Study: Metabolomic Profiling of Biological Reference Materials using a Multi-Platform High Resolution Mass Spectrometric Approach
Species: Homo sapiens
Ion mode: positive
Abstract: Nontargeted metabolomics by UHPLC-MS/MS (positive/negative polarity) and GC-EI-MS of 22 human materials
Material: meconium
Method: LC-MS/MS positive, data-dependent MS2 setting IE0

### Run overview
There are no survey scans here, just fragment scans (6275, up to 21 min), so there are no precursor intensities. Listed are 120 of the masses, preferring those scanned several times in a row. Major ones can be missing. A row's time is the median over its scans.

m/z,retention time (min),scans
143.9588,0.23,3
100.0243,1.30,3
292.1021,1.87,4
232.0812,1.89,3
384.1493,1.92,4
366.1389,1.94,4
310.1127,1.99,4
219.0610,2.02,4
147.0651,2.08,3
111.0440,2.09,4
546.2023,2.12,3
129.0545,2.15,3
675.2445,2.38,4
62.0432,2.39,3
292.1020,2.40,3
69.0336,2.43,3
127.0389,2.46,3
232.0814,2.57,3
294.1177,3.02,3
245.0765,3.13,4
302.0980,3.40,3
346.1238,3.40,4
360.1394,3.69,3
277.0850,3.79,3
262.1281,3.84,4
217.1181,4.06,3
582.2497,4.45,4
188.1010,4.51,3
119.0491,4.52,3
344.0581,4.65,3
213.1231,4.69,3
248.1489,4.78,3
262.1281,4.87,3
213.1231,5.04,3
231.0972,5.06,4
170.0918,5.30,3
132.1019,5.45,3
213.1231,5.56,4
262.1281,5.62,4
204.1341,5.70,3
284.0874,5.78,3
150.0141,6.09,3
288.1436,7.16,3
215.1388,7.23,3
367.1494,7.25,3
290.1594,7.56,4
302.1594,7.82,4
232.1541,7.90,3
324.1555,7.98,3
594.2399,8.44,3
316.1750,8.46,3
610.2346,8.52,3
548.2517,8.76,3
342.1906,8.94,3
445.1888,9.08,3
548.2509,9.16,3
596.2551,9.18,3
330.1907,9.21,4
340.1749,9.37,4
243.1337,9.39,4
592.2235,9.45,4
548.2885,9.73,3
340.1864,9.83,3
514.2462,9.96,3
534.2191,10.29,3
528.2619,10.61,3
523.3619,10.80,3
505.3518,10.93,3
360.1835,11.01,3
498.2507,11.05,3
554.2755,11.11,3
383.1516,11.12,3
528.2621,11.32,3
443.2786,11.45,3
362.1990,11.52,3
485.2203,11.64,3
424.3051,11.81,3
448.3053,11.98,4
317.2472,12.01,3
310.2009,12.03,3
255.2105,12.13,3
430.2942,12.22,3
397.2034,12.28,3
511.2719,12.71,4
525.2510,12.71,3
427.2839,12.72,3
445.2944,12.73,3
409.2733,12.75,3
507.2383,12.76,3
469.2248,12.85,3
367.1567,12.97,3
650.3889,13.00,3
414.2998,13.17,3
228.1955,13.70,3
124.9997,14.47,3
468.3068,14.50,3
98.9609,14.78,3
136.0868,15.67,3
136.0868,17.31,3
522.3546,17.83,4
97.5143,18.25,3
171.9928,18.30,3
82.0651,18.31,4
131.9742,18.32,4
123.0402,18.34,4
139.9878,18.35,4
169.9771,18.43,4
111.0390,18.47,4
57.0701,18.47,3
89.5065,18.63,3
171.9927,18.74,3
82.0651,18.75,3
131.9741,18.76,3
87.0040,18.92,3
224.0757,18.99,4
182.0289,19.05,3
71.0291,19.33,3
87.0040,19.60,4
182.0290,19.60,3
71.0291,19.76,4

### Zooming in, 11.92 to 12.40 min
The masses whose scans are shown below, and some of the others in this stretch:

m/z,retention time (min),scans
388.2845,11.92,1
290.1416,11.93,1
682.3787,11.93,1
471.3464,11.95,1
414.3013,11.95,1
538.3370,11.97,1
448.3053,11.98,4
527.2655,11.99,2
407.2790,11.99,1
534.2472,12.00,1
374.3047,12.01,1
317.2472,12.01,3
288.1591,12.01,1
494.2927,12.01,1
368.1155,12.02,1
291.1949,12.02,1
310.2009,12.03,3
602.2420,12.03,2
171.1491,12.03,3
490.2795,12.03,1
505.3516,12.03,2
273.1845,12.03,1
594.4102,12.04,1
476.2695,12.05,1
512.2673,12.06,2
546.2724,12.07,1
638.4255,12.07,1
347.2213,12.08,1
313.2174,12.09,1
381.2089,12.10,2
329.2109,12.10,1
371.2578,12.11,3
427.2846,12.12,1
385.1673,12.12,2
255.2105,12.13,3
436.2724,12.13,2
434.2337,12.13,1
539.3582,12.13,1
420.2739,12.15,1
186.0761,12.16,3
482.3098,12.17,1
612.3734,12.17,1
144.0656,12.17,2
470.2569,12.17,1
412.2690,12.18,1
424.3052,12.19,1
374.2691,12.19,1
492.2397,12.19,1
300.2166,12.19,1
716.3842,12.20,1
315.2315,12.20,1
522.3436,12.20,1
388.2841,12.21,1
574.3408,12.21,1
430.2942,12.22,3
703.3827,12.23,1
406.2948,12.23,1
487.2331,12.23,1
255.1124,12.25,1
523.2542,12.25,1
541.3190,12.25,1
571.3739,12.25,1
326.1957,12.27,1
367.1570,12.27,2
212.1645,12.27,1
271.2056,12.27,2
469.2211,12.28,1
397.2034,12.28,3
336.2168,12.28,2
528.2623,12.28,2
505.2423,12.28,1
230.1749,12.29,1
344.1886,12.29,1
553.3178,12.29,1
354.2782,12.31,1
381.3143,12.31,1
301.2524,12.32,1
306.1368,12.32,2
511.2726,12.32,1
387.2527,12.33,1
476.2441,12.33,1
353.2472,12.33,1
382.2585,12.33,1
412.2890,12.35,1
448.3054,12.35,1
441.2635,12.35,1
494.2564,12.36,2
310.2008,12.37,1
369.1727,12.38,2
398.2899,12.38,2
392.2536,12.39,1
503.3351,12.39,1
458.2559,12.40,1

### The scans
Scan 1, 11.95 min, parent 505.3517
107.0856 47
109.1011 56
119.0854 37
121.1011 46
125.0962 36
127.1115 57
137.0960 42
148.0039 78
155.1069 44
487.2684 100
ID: The ion is C30H49O6+. Estimated probability 0.98.
Peak assignments:
  107.0856 = C8H11+
  109.1011 = C8H13+
  119.0854 = C9H11+
  121.1011 = C9H13+
  125.0962 = C8H13O+
  127.1115 = C8H15O+
  137.0960 = C9H13O+
  155.1069 = C9H15O2+

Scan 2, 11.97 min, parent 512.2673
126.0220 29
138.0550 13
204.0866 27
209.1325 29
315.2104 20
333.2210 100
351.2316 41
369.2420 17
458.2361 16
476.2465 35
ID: C26H42NO7S+; most likely C26H41NO7S as [M+H]+. No structure assigned. Estimated probability 0.70. Likely class: Steroids and steroid derivatives.
Peak assignments:
  126.0220 = C2H8NO3S+
  138.0550 = C7H8NO2+
  204.0866 = C8H14NO5+
  209.1325 = C16H17+
  315.2104 = C24H27+
  333.2210 = C24H29O+
  351.2316 = C24H31O2+
  369.2420 = C24H33O3+
  458.2361 = C26H36NO4S+ loss of 3 H2O
  476.2465 = C26H38NO5S+ loss of 2 H2O

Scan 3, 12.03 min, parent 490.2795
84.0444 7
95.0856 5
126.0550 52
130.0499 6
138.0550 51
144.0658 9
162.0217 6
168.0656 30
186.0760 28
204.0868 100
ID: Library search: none. Tentative formulas, best first: C27H40NO7+ 0.85. Assuming C27H40NO7+: fragments: 204.0868 C8H14NO5+, 186.0760 C8H12NO4+, 168.0656 C8H10NO3+, 95.0856 C7H11+.

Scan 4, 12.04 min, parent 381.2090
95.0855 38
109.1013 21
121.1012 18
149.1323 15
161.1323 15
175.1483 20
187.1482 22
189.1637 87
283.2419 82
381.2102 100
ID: Best ion formula, uncertain: C21H33O4S+. Estimated probability 0.74.
Peak assignments:
  95.0855 = C7H11+
  109.1013 = C8H13+
  121.1012 = C9H13+
  149.1323 = C11H17+
  161.1323 = C12H17+
  175.1483 = C13H19+
  187.1482 = C14H19+ loss of C7H14O4S
  189.1637 = C14H21+ loss of C7H12O4S
  283.2419 = C21H31+ loss of H2O4S
  381.2102 = C21H33O4S+ precursor

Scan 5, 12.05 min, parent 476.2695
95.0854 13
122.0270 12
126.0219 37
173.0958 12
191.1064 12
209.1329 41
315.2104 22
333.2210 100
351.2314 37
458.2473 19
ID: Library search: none. Formula: undetermined. Small ions: 95.0854 C7H11+.

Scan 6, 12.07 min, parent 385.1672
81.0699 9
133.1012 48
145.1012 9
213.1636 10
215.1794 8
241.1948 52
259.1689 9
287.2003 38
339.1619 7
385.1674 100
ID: Best ion formula, uncertain: C19H29O6S+. Estimated probability 0.69.
Peak assignments:
  81.0699 = C6H9+
  133.1012 = C10H13+
  145.1012 = C11H13+
  213.1636 = C16H21+ loss of C3H8O6S
  215.1794 = C16H23+ loss of C3H6O6S
  241.1948 = C18H25+ loss of CH4O6S
  259.1689 = C17H23O2+ loss of C2H6O4S
  287.2003 = C19H27O2+ loss of H2O4S
  339.1619 = C18H27O4S+ loss of CH2O2
  385.1674 = C19H29O6S+ precursor

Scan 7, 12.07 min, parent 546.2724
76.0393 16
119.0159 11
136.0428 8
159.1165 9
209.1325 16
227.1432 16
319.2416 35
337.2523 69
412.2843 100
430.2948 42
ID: The ion is C26H44NO9S+. Estimated probability 0.98.
Peak assignments:
  76.0393 = C2H6NO2+
  119.0159 = C4H7O2S+
  136.0428 = C4H10NO2S+
  159.1165 = C12H15+
  209.1325 = C16H17+
  227.1432 = C16H19O+
  319.2416 = C24H31+
  337.2523 = C24H33O+

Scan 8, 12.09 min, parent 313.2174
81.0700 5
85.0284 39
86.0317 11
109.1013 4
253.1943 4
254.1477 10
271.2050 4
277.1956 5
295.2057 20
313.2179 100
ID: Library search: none. Formula: undetermined. Mass differences fit 2 H2O to 277.1956. Small ions: 109.1013 C8H13+, 85.0284 C4H5O2+, 81.0700 C6H9+.

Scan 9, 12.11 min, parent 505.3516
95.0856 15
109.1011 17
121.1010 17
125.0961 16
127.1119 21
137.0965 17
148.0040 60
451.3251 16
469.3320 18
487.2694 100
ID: The ion is C30H49O6+. Estimated probability 0.98.
Peak assignments:
  95.0856 = C7H11+
  109.1011 = C8H13+
  121.1010 = C9H13+
  125.0961 = C8H13O+
  127.1119 = C8H15O+
  137.0965 = C9H13O+
  469.3320 = C30H45O4+ loss of 2 H2O

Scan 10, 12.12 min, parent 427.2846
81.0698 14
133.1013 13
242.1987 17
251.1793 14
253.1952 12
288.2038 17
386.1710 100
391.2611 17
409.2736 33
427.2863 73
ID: Best ion formula, uncertain: C27H39O4+.

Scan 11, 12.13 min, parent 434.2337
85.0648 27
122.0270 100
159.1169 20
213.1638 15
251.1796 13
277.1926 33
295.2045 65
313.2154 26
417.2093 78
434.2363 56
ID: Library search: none. Tentative formulas, best first: C24H36NO4S+ 0.19. Small ions: 159.1169 C12H15+, 85.0648 C5H9O+.

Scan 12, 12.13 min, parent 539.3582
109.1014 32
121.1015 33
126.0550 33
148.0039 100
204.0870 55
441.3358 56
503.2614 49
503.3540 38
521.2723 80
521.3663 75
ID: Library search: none. Formula: undetermined. Small ions: 126.0550 C6H8NO2+, 121.1015 C9H13+, 109.1014 C8H13+.

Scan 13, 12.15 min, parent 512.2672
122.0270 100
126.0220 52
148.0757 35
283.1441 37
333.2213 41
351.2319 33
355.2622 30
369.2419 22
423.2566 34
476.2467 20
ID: The ion is C26H42NO7S+. Estimated probability 0.98.
Peak assignments:
  122.0270 = C3H8NO2S+
  126.0220 = C2H8NO3S+
  148.0757 = C9H10NO+
  333.2213 = C24H29O+
  351.2319 = C24H31O2+
  355.2622 = C24H35O2+ loss of C2H7NO5S
  369.2419 = C24H33O3+
  423.2566 = C24H39O4S+ loss of C2H3NO3
  476.2467 = C26H38NO5S+ loss of 2 H2O

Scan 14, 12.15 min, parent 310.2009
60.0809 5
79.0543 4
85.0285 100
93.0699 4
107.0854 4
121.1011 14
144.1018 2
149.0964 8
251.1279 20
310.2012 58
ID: CAR 10:3, C17H27NO4, [M+H]+; acylcarnitine by its class-specific fragments. The chain is known only by its carbons and double bonds.
Peak assignments:
  60.0809 = C3H10N+
  85.0285 = C4H5O2+
  121.1011 = C9H13+ loss of C8H15NO4
  149.0964 = C10H13O+ loss of C7H15NO3
  251.1279 = C14H19O4+ loss of C3H9N
  310.2012 = C17H28NO4+ precursor

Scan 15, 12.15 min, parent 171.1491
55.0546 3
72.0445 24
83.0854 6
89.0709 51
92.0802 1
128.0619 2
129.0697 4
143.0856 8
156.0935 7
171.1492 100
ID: C9H19N2O+; most likely C9H18N2O as [M+H]+. No structure assigned. Estimated probability 0.89.
Structure candidates for C9H18N2O [M+H]+, most likely first:
  3-Cyclohexyl-1,1-dimethylurea, CN(C)C(=O)NC1CCCCC1 0.27
  something else 0.73
Peak assignments:
  55.0546 = C4H7+ loss of C5H12N2O
  72.0445 = C3H6NO+ loss of C6H13N
  83.0854 = C6H11+ loss of C3H8N2O
  89.0709 = C3H9N2O+ loss of C6H10
  171.1492 = C9H19N2O+ precursor

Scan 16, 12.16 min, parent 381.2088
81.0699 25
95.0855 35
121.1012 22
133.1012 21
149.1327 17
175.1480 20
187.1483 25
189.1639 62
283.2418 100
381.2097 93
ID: Best ion formula, uncertain: C21H33O4S+. Estimated probability 0.74. Likely class: Steroids and steroid derivatives.
Peak assignments:
  81.0699 = C6H9+
  95.0855 = C7H11+
  121.1012 = C9H13+
  133.1012 = C10H13+
  149.1327 = C11H17+
  175.1480 = C13H19+
  187.1483 = C14H19+ loss of C7H14O4S
  189.1639 = C14H21+ loss of C7H12O4S
  283.2418 = C21H31+ loss of H2O4S
  381.2097 = C21H33O4S+ precursor

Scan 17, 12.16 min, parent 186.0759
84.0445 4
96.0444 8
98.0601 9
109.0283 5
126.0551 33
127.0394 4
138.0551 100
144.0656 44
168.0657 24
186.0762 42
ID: The ion is C8H12NO4+. Estimated probability 1.00.
Peak assignments:
  84.0445 = C4H6NO+ loss of C4H6O3
  96.0444 = C5H6NO+ loss of C3H6O3
  98.0601 = C5H8NO+ loss of C3H4O3
  109.0283 = C6H5O2+ loss of C2H7NO2
  126.0551 = C6H8NO2+ loss of C2H4O2
  127.0394 = C6H7O3+ loss of C2H5NO
  138.0551 = C7H8NO2+ loss of CH4O2
  144.0656 = C6H10NO3+ loss of C2H2O
  168.0657 = C8H10NO3+ loss of H2O
  186.0762 = C8H12NO4+ precursor

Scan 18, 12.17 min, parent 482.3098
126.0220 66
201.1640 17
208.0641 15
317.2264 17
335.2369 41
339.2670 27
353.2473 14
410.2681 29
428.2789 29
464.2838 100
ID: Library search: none. Formula: undetermined. Mass differences fit 3 H2O to 428.2789.

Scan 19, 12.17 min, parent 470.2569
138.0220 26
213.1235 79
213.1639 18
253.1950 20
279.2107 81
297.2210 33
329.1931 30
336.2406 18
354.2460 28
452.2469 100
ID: C24H40NO6S+; most likely C24H39NO6S as [M+H]+. No structure assigned. Estimated probability 0.80.
Peak assignments:
  138.0220 = C3H8NO3S+
  213.1639 = C16H21+
  253.1950 = C19H25+
  279.2107 = C21H27+
  297.2210 = C21H29O+
  329.1931 = C21H29OS+
  354.2460 = C20H36NO2S+ loss of C4H4O4
  452.2469 = C24H38NO5S+ loss of H2O

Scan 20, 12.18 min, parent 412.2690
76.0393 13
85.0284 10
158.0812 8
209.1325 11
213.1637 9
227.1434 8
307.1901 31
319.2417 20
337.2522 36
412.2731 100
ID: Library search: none. Formula: undetermined. Small ions: 158.0812 C7H12NO3+, 85.0284 C4H5O2+, 76.0393 C2H6NO2+.

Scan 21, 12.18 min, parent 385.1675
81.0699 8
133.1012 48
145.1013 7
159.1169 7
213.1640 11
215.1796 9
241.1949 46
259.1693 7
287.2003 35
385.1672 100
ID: Best ion formula, uncertain: C19H29O6S+. Estimated probability 0.69.
Peak assignments:
  81.0699 = C6H9+
  133.1012 = C10H13+
  145.1013 = C11H13+
  159.1169 = C12H15+
  213.1640 = C16H21+ loss of C3H8O6S
  215.1796 = C16H23+ loss of C3H6O6S
  241.1949 = C18H25+ loss of CH4O6S
  259.1693 = C17H23O2+ loss of C2H6O4S
  287.2003 = C19H27O2+ loss of H2O4S
  385.1672 = C19H29O6S+ precursor

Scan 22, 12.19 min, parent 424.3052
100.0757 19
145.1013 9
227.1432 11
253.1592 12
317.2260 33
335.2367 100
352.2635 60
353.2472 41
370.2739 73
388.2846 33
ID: C24H42NO5+; most likely C24H41NO5 as [M+H]+. No structure assigned. Estimated probability 0.80. Likely class: Steroids and steroid derivatives.
Structure candidates, most likely first:
  CC(CCC(N)=O)C1CCC2C3C(O)C(O)C4CC(O)CCC4(C)C3CC(O)C12C as [M+H]+ (in silico) 0.06
  7-Ketodeoxycholic acid, CC(CCC(=O)O)C1CCC2C3C(=O)CC4CC(O)CCC4(C)C3CC(O)C12C as [M+NH4]+ 0.04
  CC(CCC(=O)O)C1CCC2C3C(CC(O)C12C)C1(C)CCC(O)CC1CC3(N)O as [M+H]+ 0.03
  something else 0.87
Peak assignments:
  100.0757 = C5H10NO+
  145.1013 = C11H13+
  227.1432 = C16H19O+
  335.2367 = C24H31O+
  352.2635 = C24H34NO+
  353.2472 = C24H33O2+
  370.2739 = C24H36NO2+ loss of 3 H2O
  388.2846 = C24H38NO3+ loss of 2 H2O

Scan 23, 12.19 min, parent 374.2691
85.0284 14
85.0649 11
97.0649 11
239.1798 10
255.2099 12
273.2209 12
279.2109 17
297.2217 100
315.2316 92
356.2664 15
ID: Best ion formula, uncertain: C23H36NO3+. Estimated probability 0.72.
Structure candidates for C23H32O3 [M+NH4]+, most likely first:
  16-Dehydropregnenolone acetate, CC(=O)OC1CCC2(C)C(=CCC3C2CCC2(C)C(C(C)=O)=CCC32)C1 0.18
  something else 0.82
Peak assignments:
  85.0284 = C4H5O2+
  85.0649 = C5H9O+
  97.0649 = C6H9O+
  239.1798 = C18H23+ loss of C5H13NO3
  255.2099 = C19H27+ loss of C4H9NO3
  273.2209 = C19H29O+ loss of C4H7NO2
  279.2109 = C21H27+
  297.2217 = C21H29O+ loss of C2H7NO2
  315.2316 = C21H31O2+ loss of C2H5NO

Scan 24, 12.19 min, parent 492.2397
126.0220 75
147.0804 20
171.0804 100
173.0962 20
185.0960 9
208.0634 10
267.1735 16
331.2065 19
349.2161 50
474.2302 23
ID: Appears at about the same time as scan 19, and the two masses fit one molecule, C24H39NO6S, as [M+H]+ there and [M+Na]+ here. That would make the ion C24H39NNaO6S+.
Peak assignments:
  126.0220 = C2H8NO3S+
  147.0804 = C10H11O+
  173.0962 = C12H13O+
  185.0960 = C13H13O+
  208.0634 = C7H14NO4S+
  267.1735 = C19H23O+
  331.2065 = C19H32NaOS+ loss of C5H7NO5
  349.2161 = C19H34NaO2S+ loss of C5H5NO4
  474.2302 = C24H37NNaO5S+ loss of H2O

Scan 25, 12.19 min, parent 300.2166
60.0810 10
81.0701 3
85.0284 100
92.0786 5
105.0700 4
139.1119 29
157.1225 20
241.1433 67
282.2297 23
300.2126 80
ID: acylcarnitine; CAR 9:1; C16H29NO4; [M+H]+. Double-bond position and branching are not determined.
Peak assignments:
  60.0810 = C3H10N+
  85.0284 = C4H5O2+
  139.1119 = C9H15O+ loss of C7H15NO3
  157.1225 = C9H17O2+ loss of C7H13NO2
  241.1433 = C13H21O4+ loss of C3H9N

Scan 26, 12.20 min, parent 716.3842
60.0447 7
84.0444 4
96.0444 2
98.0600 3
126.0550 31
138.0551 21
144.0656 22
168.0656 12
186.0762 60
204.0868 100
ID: Best ion formula, uncertain: C35H58NO14+. Estimated probability 0.74.
Peak assignments:
  60.0447 = C2H6NO+
  84.0444 = C4H6NO+
  126.0550 = C6H8NO2+
  138.0551 = C7H8NO2+
  144.0656 = C6H10NO3+
  168.0656 = C8H10NO3+
  186.0762 = C8H12NO4+
  204.0868 = C8H14NO5+

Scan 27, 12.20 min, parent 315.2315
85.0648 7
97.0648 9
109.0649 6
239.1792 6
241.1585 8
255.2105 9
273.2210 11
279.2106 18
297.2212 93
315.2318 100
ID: The ion is C21H31O2+. Estimated probability 1.00. Likely class: Steroids and steroid derivatives.
Peak assignments:
  85.0648 = C5H9O+
  97.0648 = C6H9O+
  109.0649 = C7H9O+
  239.1792 = C18H23+ loss of C3H8O2
  241.1585 = C17H21O+ loss of C4H10O
  255.2105 = C19H27+ loss of C2H4O2
  273.2210 = C19H29O+ loss of C2H2O
  279.2106 = C21H27+ loss of 2 H2O
  297.2212 = C21H29O+ loss of H2O
  315.2318 = C21H31O2+ precursor

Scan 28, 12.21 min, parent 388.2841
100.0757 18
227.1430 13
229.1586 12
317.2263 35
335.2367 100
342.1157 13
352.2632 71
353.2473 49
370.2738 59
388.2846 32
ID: Comes out with scan 22, and together they fit one molecule, C24H41NO5, as [M+H]+ there and [M+H-2H2O]+ here. That would make the ion C24H38NO3+.
Peak assignments:
  100.0757 = C5H10NO+
  227.1430 = C16H19O+ loss of C8H19NO2
  229.1586 = C16H21O+ loss of C8H17NO2
  317.2263 = C24H29+
  335.2367 = C24H31O+ loss of 2 H2O + NH3
  352.2632 = C24H34NO+ loss of 2 H2O
  353.2473 = C24H33O2+ loss of H2O + NH3
  370.2738 = C24H36NO2+ loss of H2O
  388.2846 = C24H38NO3+ precursor

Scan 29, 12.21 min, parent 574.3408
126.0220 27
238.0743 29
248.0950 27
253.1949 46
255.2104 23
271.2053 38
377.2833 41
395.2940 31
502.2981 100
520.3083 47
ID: Likely CC(CCC(O)C(C)C(=O)NCCS(=O)(=O)O)C1CCC2C3C(O)CC4CC(O)CCC4(C)C3CC(O)C12C or a close isomer (C29H51NO8S, [M+H]+). Estimated probability 0.84.
Peak assignments:
  126.0220 = C2H8NO3S+
  238.0743 = C8H16NO5S+
  248.0950 = C10H18NO4S+
  253.1949 = C19H25+
  255.2104 = C19H27+
  271.2053 = C19H27O+
  377.2833 = C27H37O+
  395.2940 = C27H39O2+
  502.2981 = C29H44NO4S+
  520.3083 = C29H46NO5S+ loss of 3 H2O

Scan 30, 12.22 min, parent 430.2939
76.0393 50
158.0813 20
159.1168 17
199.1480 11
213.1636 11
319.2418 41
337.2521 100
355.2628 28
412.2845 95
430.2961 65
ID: The ion is C26H40NO4+. Estimated probability 1.00. Likely class: Steroids and steroid derivatives.
Peak assignments:
  76.0393 = C2H6NO2+
  158.0813 = C7H12NO3+
  159.1168 = C12H15+
  199.1480 = C15H19+
  213.1636 = C16H21+
  319.2418 = C24H31+
  337.2521 = C24H33O+ loss of C2H7NO3
  355.2628 = C24H35O2+ loss of C2H5NO2
  412.2845 = C26H38NO3+ loss of H2O
  430.2961 = C26H40NO4+ precursor

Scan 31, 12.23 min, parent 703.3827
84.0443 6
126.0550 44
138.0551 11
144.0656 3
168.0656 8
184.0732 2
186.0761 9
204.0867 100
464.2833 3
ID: Tentatively CC(=O)NC1C(OC2CCC3(C)C(C2)CC(O)C2C3CCC3(C)C(C(C)CCC(=O)NCCS(=O)(=O)O)CCC23)OC(CO)C(O)C1O or a related isomer (C34H58N2O11S, [M+H]+). Estimated probability 0.52.
Structure candidates for C34H58N2O11S [M+H]+, most likely first:
  CC(=O)NC1C(OC2CCC3(C)C(C2)CC(O)C2C3CCC3(C)C(C(C)CCC(=O)NCCS(=O)(=O)O)CCC23)OC(CO)C(O)C1O 0.36
  CC(=O)NC1C(OC2CCC3(C)C(CCC4C3CC(O)C3(C)C(C(C)CCC(=O)NCCS(=O)(=O)O)CCC43)C2)OC(CO)C(O)C1O 0.10
  CC(=O)NC1C(OC2CC3CC(O)CCC3(C)C3CCC4(C)C(C(C)CCC(=O)NCCS(=O)(=O)O)CCC4C23)OC(CO)C(O)C1O (in silico) 0.05
  something else 0.49
Peak assignments:
  84.0443 = C4H6NO+
  126.0550 = C6H8NO2+
  138.0551 = C7H8NO2+
  168.0656 = C8H10NO3+
  186.0761 = C8H12NO4+
  204.0867 = C8H14NO5+

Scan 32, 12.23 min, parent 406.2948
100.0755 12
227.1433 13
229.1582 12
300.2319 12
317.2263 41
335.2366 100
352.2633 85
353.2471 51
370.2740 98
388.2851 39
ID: Appears at about the same time as scan 22, and together they fit one molecule, C24H41NO5, as [M+H]+ there and [M+H-H2O]+ here. The ion is then C24H40NO4+.
Peak assignments:
  100.0755 = C5H10NO+
  229.1582 = C16H21O+ loss of C8H19NO3
  300.2319 = C20H30NO+ loss of C4H10O3
  317.2263 = C24H29+
  335.2366 = C24H31O+
  352.2633 = C24H34NO+ loss of 3 H2O
  353.2471 = C24H33O2+ loss of 2 H2O + NH3
  370.2740 = C24H36NO2+ loss of 2 H2O
  388.2851 = C24H38NO3+ loss of H2O

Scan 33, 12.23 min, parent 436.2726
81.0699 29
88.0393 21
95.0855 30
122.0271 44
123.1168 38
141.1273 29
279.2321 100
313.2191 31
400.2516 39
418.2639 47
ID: C21H42NO6S+; most likely C21H41NO6S as [M+H]+. No structure assigned. Estimated probability 0.99.
Peak assignments:
  81.0699 = C6H9+
  88.0393 = C3H6NO2+
  95.0855 = C7H11+
  122.0271 = C3H8NO2S+
  123.1168 = C9H15+
  141.1273 = C9H17O+
  279.2321 = C18H31O2+
  313.2191 = C18H33O2S+ loss of C3H9NO4
  400.2516 = C21H38NO4S+ loss of 2 H2O

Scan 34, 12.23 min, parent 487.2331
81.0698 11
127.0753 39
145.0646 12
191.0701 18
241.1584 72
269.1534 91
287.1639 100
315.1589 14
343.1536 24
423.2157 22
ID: The ion is C27H35O8+. Estimated probability 0.96.
Peak assignments:
  81.0698 = C6H9+
  127.0753 = C7H11O2+
  145.0646 = C10H9O+
  191.0701 = C11H11O3+
  241.1584 = C17H21O+
  269.1534 = C18H21O2+
  287.1639 = C18H23O3+
  315.1589 = C19H23O4+ loss of C8H12O4
  343.1536 = C20H23O5+ loss of C7H12O3
  423.2157 = C26H31O5+ loss of CH2O2 + H2O

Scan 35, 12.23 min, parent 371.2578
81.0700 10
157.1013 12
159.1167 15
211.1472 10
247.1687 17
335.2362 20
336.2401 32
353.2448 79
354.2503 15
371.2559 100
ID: C24H35O3+; most likely C24H38O5 as [M+H-2H2O]+. No structure assigned.

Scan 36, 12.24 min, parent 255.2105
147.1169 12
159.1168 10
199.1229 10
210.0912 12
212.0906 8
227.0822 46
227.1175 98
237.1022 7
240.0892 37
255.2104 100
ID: Best ion formula, uncertain: C19H27+. The call may need more than this one scan.

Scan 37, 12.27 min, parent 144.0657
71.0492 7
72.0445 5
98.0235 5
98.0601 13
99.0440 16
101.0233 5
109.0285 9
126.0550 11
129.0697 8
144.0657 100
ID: The ion is C6H10NO3+. Possibly formed in the source. Estimated probability 1.00.
Peak assignments:
  71.0492 = C4H7O+ loss of C2H3NO2
  72.0445 = C3H6NO+ loss of C3H4O2
  98.0235 = C4H4NO2+ loss of C2H6O
  98.0601 = C5H8NO+ loss of CH2O2
  99.0440 = C5H7O2+ loss of CH3NO
  101.0233 = C4H5O3+ loss of C2H5N
  109.0285 = C6H5O2+ loss of H2O + NH3
  126.0550 = C6H8NO2+ loss of H2O
  144.0657 = C6H10NO3+ precursor

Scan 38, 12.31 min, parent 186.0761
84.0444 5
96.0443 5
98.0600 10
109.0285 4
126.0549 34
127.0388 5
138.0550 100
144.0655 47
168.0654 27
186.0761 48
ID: The ion is C8H12NO4+. Possibly formed in the source. Estimated probability 1.00.
Peak assignments:
  84.0444 = C4H6NO+ loss of C4H6O3
  96.0443 = C5H6NO+ loss of C3H6O3
  98.0600 = C5H8NO+ loss of C3H4O3
  109.0285 = C6H5O2+ loss of C2H7NO2
  126.0549 = C6H8NO2+ loss of C2H4O2
  127.0388 = C6H7O3+ loss of C2H5NO
  138.0550 = C7H8NO2+ loss of CH4O2
  144.0655 = C6H10NO3+ loss of C2H2O
  168.0654 = C8H10NO3+ loss of H2O
  186.0761 = C8H12NO4+ precursor

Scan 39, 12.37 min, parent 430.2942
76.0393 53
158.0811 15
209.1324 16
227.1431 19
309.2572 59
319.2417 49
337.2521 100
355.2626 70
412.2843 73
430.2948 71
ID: The ion is C26H40NO4+. Estimated probability 0.99.
Peak assignments:
  76.0393 = C2H6NO2+
  158.0811 = C7H12NO3+
  209.1324 = C16H17+
  227.1431 = C16H19O+
  309.2572 = C23H33+ loss of C3H7NO4
  319.2417 = C24H31+
  337.2521 = C24H33O+ loss of C2H7NO3
  355.2626 = C24H35O2+ loss of C2H5NO2
  412.2843 = C26H38NO3+ loss of H2O
  430.2948 = C26H40NO4+ precursor

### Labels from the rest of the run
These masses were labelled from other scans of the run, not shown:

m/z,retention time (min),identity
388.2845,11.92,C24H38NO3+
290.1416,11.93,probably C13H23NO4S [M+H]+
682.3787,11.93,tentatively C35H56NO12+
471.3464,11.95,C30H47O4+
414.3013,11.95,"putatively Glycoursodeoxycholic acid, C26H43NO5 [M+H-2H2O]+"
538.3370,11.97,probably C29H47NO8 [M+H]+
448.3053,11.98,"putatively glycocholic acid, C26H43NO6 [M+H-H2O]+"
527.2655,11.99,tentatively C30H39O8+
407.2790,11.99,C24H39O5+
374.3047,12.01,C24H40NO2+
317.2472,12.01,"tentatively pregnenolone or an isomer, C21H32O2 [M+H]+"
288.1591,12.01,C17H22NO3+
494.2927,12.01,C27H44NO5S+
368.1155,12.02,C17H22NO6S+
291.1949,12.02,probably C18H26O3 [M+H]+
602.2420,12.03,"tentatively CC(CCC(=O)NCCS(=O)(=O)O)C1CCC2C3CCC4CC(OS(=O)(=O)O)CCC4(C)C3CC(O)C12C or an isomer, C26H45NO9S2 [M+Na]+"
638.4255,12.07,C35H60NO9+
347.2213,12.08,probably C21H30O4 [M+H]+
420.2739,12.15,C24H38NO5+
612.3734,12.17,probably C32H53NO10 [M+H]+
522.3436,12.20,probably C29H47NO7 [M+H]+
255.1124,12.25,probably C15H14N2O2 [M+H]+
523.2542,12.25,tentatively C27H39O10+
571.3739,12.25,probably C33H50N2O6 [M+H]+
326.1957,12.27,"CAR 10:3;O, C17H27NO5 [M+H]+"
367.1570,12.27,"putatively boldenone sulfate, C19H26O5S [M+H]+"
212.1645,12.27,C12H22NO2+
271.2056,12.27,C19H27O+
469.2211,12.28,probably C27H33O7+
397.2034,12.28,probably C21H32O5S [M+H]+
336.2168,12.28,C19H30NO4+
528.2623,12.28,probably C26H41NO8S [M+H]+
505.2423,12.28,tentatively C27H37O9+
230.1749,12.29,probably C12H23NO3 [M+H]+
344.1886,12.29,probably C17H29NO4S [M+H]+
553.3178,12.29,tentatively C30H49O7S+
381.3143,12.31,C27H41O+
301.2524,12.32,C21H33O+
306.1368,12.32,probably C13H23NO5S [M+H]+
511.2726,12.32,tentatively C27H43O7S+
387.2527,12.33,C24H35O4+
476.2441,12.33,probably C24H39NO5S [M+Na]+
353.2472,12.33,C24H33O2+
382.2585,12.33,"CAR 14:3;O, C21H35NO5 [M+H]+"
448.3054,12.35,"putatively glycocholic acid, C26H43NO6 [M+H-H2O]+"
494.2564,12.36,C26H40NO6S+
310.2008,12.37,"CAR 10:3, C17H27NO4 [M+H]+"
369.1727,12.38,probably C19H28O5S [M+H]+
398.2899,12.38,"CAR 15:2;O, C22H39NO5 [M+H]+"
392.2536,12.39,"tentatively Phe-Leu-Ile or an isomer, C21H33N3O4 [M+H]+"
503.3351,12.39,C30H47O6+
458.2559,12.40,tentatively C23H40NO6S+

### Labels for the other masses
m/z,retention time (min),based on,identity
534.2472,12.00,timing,probably [M+Na]+ of the molecule that gives 512.2673 (C26H41NO7S)
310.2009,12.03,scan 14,"CAR 10:3, C17H27NO4 [M+H]+"
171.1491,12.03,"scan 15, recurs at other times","probably C9H18N2O [M+H]+ (perhaps background, or a peak's tail)"
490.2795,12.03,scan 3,no label
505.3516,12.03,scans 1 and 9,C30H49O6+
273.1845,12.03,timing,probably [M+H-H2O]+ of the molecule that gives 291.1949 (C18H26O3)
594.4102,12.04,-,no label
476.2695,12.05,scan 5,no label
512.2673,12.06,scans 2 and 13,probably C26H41NO7S [M+H]+
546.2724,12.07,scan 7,C26H44NO9S+
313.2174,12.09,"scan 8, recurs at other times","no label (perhaps background, or a peak's tail)"
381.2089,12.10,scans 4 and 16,tentatively C21H33O4S+
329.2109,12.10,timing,probably [M+H-H2O]+ of the molecule that gives 347.2213 (C21H30O4)
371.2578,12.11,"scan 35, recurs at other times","probably C24H38O5 [M+H-2H2O]+ (perhaps background, or a peak's tail)"
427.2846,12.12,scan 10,tentatively C27H39O4+
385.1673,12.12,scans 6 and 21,tentatively C19H29O6S+
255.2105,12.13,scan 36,tentatively C19H27+
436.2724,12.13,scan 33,probably C21H41NO6S [M+H]+
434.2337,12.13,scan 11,no label
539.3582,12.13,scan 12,no label
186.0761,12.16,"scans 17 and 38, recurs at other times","C8H12NO4+ (perhaps background, or a peak's tail)"
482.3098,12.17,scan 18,no label
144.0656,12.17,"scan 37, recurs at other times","C6H10NO3+ (perhaps background, or a peak's tail)"
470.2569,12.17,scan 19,probably C24H39NO6S [M+H]+
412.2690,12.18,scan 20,no label
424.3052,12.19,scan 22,probably C24H41NO5 [M+H]+
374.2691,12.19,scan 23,tentatively C23H36NO3+
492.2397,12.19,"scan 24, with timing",probably [M+Na]+ of the molecule that gives 470.2569 (C24H39NO6S)
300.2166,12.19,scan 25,"CAR 9:1, C16H29NO4 [M+H]+"
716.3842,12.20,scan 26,tentatively C35H58NO14+
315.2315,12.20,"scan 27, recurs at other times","C21H31O2+ (perhaps background, or a peak's tail)"
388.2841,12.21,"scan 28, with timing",probably [M+H-2H2O]+ of the molecule that gives 424.3052 (C24H41NO5)
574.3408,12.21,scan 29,"likely CC(CCC(O)C(C)C(=O)NCCS(=O)(=O)O)C1CCC2C3C(O)CC4CC(O)CCC4(C)C3CC(O)C12C or an isomer, C29H51NO8S [M+H]+"
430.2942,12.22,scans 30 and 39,C26H40NO4+
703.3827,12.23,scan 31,"tentatively CC(=O)NC1C(OC2CCC3(C)C(C2)CC(O)C2C3CCC3(C)C(C(C)CCC(=O)NCCS(=O)(=O)O)CCC23)OC(CO)C(O)C1O or an isomer, C34H58N2O11S [M+H]+"
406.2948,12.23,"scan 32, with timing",probably [M+H-H2O]+ of the molecule that gives 424.3052 (C24H41NO5)
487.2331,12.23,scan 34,C27H35O8+
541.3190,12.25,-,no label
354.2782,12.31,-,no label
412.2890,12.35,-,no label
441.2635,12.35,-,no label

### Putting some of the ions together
- At 12.02 min, 2 masses probably come from one molecule, C18H26O3: 291.1949 [M+H]+ and 273.1845 [M+H-H2O]+.
- At 12.06 min, 2 masses probably come from one molecule, C26H41NO7S: 512.2673 [M+H]+ and 534.2472 [M+Na]+.
- At 12.08 min, 2 masses probably come from one molecule, C21H30O4: 347.2213 [M+H]+ and 329.2109 [M+H-H2O]+.
- At 12.17 min, 2 masses probably come from one molecule, C24H39NO6S: 470.2569 [M+H]+ and 492.2397 [M+Na]+.
- At 12.19 min, 3 masses probably come from one molecule, C24H41NO5: 424.3052 [M+H]+, 406.2948 [M+H-H2O]+ and 388.2841 [M+H-2H2O]+.